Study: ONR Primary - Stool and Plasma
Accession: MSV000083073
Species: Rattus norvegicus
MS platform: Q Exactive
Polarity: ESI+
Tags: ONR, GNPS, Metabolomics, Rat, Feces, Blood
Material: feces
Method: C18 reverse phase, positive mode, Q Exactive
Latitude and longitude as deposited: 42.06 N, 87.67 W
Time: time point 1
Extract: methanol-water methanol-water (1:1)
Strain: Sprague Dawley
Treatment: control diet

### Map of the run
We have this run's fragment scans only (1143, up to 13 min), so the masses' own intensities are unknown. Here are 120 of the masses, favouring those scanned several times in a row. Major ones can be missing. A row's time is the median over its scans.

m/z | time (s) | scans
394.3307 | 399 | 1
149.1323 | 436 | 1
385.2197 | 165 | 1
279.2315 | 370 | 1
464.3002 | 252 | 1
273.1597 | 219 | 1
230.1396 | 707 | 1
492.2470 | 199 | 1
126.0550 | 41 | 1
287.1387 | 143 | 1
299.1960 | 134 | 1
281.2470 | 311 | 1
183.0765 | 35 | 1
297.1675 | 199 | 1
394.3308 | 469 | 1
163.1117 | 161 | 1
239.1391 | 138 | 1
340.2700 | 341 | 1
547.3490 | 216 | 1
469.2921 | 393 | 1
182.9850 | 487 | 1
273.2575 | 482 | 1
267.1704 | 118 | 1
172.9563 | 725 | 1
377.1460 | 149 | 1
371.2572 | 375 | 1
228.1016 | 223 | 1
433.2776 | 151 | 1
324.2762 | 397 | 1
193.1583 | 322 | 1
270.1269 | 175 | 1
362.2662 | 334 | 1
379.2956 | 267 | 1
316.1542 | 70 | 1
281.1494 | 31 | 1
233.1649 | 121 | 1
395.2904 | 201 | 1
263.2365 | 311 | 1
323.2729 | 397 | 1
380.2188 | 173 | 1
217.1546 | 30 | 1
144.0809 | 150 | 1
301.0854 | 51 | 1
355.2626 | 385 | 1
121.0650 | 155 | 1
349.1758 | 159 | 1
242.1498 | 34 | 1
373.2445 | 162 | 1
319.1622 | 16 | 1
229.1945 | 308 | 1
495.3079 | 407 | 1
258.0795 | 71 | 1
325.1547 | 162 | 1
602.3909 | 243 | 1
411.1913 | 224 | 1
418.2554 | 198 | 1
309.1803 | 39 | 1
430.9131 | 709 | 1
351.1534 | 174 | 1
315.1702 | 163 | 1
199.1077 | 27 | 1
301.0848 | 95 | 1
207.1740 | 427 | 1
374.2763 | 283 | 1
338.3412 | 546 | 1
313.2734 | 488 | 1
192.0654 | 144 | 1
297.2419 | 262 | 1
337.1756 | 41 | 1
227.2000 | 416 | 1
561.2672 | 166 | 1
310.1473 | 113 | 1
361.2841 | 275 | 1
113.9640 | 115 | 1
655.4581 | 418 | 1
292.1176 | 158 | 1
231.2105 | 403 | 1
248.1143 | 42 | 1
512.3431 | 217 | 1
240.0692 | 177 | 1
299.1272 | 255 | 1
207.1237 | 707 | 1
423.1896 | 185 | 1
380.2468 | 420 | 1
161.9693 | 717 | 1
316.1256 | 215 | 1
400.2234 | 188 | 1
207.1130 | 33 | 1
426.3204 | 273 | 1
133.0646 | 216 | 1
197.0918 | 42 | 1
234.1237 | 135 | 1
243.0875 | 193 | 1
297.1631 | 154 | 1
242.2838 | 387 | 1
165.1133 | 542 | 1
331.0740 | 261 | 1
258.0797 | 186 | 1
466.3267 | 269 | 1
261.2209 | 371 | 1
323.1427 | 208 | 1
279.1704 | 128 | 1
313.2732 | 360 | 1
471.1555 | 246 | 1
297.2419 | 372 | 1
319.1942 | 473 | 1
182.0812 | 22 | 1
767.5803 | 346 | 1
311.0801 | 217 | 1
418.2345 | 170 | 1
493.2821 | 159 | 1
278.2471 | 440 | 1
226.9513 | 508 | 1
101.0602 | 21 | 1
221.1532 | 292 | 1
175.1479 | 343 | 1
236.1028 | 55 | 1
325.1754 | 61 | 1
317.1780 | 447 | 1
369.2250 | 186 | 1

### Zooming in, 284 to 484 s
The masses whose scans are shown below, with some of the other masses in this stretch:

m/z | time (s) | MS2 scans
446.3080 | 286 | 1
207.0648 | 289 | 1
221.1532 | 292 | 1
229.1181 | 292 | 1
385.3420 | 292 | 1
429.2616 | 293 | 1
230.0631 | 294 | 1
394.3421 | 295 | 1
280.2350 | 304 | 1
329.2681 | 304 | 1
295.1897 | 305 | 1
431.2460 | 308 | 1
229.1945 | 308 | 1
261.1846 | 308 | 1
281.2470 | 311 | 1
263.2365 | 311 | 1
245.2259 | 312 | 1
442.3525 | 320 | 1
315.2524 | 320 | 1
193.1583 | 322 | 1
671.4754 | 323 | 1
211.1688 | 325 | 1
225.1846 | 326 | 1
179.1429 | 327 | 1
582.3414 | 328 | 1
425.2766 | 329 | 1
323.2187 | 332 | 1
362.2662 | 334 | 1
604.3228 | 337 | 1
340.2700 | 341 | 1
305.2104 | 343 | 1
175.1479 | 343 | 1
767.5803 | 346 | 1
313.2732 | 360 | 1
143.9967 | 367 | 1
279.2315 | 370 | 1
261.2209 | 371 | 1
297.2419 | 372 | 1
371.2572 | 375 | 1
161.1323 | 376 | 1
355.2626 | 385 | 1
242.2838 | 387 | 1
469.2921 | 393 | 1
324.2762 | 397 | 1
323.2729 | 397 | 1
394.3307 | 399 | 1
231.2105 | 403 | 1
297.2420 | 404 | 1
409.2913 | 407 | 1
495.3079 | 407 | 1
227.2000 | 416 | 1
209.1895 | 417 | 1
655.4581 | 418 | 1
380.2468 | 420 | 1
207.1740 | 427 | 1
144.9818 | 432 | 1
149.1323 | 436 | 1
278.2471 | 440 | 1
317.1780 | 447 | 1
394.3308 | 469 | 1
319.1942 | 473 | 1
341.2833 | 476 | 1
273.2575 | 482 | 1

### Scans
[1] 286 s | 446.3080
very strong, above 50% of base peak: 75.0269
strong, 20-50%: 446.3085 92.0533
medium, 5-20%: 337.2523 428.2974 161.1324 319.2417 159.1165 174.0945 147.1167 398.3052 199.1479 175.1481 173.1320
Assigned ions: 428.2974 C27H42NOS+, 337.2523 C24H33O+, 92.0533 C3H10NS+, 75.0269 C3H7S+. Level 3: related to the [M+H-2H2O]+ ion of Met-bMCA, CSCCC(NC(=O)CCC(C)C1CCC2C3C(O)C(O)C4CC(O)CCC4(C)C3CCC12C)C(=O)O, with -C2H2O2 (-58.0055 Da). Ion formula C27H44NO2S+. Treat the relationship as a lead only.

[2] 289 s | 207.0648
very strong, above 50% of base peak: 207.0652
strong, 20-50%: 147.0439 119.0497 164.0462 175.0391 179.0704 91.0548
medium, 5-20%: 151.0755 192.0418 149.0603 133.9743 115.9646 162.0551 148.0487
The ion is C11H11O4+.

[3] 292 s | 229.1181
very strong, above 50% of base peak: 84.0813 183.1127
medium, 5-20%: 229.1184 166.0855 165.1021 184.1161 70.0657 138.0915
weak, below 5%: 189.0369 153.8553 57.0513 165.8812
Likely formula C10H16N2O4 ([M+H]+, ion C10H17N2O4+). Likely class: Carboxylic acids and derivatives.
Chance of each structure for C10H16N2O4 [M+H]+: 2-amino-6-{[(prop-2-yn-1-yloxy)carbonyl]amino}hexanoic acid, C#CCOC(=O)NCCCCC(N)C(=O)O: 0.13 | 2-amino-6-(2,5-dioxopyrrolidin-1-yl)hexanoic acid, NC(CCCCN1C(=O)CCC1=O)C(=O)O: 0.06 | none of these: 0.81

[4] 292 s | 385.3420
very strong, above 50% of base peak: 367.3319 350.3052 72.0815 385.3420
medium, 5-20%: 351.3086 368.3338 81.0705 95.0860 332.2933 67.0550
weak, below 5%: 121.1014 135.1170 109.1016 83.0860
Likely formula C22H44N2O3 ([M+H]+, ion C22H45N2O3+).

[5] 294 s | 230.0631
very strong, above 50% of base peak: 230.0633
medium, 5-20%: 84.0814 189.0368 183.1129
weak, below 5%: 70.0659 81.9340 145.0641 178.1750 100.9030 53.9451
Fragments with one fitting formula: 70.0659 C4H8N+.

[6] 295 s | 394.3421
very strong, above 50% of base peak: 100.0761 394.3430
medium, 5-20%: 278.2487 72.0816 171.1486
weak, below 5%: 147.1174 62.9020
Likely formula C23H43N3O2 ([M+H]+, ion C23H44N3O2+).
Chance of each structure for C23H43N3O2 [M+H]+: CCCCCC=CCC=CCCCC(=O)NCCCCNCCCNC(C)=O (in silico): 0.15 | none of these: 0.85

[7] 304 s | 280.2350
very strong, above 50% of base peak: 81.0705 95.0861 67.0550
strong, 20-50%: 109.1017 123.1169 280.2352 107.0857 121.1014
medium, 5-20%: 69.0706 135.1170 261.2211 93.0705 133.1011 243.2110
The ion is C18H31O2+. Likely class: Fatty Acyls. What was isolated is the M+1 isotope of that ion.

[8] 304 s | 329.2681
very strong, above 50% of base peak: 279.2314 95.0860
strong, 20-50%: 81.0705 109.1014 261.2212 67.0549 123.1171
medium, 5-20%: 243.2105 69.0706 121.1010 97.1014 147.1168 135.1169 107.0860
Fragment formulas: 279.2314 C18H31O2+, 95.0860 C7H11+. Likely formula C19H36O4 ([M+H]+, ion C19H37O4+).

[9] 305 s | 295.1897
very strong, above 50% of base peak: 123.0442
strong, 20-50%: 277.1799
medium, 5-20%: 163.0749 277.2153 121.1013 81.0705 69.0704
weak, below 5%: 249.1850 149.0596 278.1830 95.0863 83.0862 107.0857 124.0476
Likely formula C17H26O4 ([M+H]+, ion C17H27O4+).
Chance of each structure for C17H26O4 [M+H]+: O=C(O)CCCCCCCCCCc1cc(O)cc(O)c1 (in silico): 0.20 | 11-(3,4-dihydroxyphenyl)undecanoic acid, O=C(O)CCCCCCCCCCc1ccc(O)c(O)c1: 0.04 | none of these: 0.76

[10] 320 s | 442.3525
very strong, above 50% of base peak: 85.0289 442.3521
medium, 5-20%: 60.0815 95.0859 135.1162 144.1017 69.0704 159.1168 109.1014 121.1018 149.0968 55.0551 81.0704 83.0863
acylcarnitine; CAR 18:1;O; C25H47NO5; [M+H]+.

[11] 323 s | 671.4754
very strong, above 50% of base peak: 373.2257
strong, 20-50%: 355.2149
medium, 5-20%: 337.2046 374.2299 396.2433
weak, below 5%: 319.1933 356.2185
Candidate ion formulas, none certain: C36H68N2O7P+ 0.24.

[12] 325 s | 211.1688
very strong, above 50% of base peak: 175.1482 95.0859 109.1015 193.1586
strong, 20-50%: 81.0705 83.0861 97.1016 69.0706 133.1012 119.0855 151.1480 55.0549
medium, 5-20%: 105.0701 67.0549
The ion is C13H23O2+.

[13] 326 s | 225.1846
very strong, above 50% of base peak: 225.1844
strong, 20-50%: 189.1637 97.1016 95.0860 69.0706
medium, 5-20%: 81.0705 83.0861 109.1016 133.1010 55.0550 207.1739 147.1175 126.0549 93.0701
The ion is C14H25O2+.

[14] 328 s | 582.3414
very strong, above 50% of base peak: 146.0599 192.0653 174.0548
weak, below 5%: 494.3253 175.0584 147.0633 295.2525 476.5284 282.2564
Fragment formulas: 192.0653 C10H10NO3+, 174.0548 C10H8NO2+, 146.0599 C9H8NO+. Likely formula C34H47NO7 ([M+H]+, ion C34H48NO7+). Likely class: Steroids and steroid derivatives.
Chance of each structure for C34H47NO7 [M+H]+: CC(CCC(=O)O)C1CCC2C3C(O)CC4CC(OC(=O)CC5C(=O)Nc6ccccc65)CCC4(C)C3CC(O)C12C (in silico): 0.17 | none of these: 0.83

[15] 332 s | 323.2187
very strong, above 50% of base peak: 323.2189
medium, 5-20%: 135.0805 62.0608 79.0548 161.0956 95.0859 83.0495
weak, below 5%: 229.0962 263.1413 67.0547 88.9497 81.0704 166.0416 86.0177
Likely formula C17H32O4 ([M+Na]+, ion C17H32NaO4+). Likely class: Fatty Acyls. Another ion of the same compound would help confirm this.

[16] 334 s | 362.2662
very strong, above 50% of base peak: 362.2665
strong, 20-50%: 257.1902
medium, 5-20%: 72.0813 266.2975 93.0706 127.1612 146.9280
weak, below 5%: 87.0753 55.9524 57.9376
Fragments with one fitting formula: 93.0706 C7H9+, 72.0813 C4H10N+.

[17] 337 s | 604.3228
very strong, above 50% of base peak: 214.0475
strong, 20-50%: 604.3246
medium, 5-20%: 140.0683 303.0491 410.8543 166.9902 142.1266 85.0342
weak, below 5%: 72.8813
Likely formula C34H47NO7 ([M+Na]+, ion C34H47NNaO7+). Another ion of the same compound would help confirm this.

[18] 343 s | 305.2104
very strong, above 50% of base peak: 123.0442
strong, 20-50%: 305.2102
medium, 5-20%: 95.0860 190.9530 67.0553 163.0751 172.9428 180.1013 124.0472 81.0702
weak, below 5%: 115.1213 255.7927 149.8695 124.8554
The ion is C19H29O3+. A better scan would help confirm this.

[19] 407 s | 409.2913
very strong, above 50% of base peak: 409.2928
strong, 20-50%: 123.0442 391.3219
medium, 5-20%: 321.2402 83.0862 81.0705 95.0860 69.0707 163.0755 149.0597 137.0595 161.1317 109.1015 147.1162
Fragments with one fitting formula: 123.0442 C7H7O2+, 95.0860 C7H11+, 83.0862 C6H11+, 81.0705 C6H9+, 69.0707 C5H9+.

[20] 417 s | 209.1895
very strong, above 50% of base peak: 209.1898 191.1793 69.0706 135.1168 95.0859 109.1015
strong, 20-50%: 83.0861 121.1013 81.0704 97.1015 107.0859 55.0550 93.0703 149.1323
Fragment formulas: 191.1793 C14H23+, 135.1168 C10H15+, 109.1015 C8H13+, 95.0859 C7H11+, 83.0861 C6H11+, 69.0706 C5H9+. The ion is C14H25O+. Likely class: Fatty Acyls.

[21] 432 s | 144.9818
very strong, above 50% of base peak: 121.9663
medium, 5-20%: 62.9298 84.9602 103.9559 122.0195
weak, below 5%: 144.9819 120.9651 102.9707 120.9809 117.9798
Likely iron adduct ion: FeC3H7NO2+.

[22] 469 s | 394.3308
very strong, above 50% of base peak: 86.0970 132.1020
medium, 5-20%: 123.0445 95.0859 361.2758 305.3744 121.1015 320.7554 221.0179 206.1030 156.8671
Probably FA 18:2 amide of leucine, C24H43NO3, as [M+H]+.

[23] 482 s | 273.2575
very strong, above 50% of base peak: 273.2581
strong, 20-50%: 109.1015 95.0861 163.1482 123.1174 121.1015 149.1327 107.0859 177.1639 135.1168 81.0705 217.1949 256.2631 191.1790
Mass differences fit C4H8 to 217.1949. Fragments with one fitting formula: 163.1482 C12H19+, 123.1174 C9H15+, 121.1015 C9H13+, 109.1015 C8H13+, 95.0861 C7H11+.

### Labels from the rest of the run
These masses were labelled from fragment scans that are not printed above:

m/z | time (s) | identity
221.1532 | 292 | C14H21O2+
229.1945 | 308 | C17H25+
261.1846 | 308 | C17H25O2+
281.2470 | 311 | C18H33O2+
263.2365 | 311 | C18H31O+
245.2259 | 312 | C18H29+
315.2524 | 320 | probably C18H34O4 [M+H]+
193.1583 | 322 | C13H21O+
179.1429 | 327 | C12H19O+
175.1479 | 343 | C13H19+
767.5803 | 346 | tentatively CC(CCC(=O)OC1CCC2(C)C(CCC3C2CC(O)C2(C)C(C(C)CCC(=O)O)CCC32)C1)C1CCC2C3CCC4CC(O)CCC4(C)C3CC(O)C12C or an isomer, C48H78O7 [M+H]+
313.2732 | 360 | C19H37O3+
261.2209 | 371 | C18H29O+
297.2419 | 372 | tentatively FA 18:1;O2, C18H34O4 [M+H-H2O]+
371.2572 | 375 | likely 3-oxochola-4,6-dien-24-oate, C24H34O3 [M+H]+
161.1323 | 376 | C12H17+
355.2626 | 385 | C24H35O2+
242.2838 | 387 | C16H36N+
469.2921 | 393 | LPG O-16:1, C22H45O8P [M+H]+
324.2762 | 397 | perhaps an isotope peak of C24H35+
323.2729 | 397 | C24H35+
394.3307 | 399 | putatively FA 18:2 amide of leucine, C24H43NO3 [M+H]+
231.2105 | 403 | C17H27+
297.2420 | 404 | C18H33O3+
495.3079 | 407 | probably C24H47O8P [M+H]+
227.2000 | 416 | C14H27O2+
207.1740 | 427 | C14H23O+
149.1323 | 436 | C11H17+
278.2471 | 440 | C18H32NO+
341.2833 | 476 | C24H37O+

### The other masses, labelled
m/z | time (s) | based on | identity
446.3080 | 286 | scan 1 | C27H44NO2S+
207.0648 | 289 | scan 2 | C11H11O4+
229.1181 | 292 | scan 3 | probably C10H16N2O4 [M+H]+
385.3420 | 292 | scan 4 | probably C22H44N2O3 [M+H]+
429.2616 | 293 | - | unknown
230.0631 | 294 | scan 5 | unknown
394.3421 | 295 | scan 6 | probably C23H43N3O2 [M+H]+
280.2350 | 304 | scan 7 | perhaps an isotope peak of C18H31O2+
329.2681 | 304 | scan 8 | probably C19H36O4 [M+H]+
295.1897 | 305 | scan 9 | probably C17H26O4 [M+H]+
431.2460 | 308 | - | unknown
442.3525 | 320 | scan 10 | CAR 18:1;O, C25H47NO5 [M+H]+
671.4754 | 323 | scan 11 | unknown
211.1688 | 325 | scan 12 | C13H23O2+
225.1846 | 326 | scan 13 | C14H25O2+
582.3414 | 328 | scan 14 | probably C34H47NO7 [M+H]+
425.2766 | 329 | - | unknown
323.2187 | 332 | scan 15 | probably C17H32O4 [M+Na]+
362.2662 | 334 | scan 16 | unknown
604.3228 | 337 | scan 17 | probably C34H47NO7 [M+Na]+
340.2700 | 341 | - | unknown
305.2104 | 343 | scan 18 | probably C19H29O3+
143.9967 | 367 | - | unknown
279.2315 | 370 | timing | probably [M+H-2H2O]+ of the molecule that gives 297.2419 (tentatively FA 18:1;O2)
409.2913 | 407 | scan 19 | unknown
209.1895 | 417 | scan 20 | C14H25O+
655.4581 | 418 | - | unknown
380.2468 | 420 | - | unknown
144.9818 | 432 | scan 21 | probably an iron adduct ion
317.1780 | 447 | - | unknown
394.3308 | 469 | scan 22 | likely FA 18:2 amide of leucine, C24H43NO3 [M+H]+
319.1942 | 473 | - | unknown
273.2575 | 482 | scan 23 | unknown

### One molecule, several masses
- At 372 s, 2 masses probably come from one molecule, tentatively FA 18:1;O2 (C18H34O4): 297.2419 [M+H-H2O]+ and 279.2315 [M+H-2H2O]+.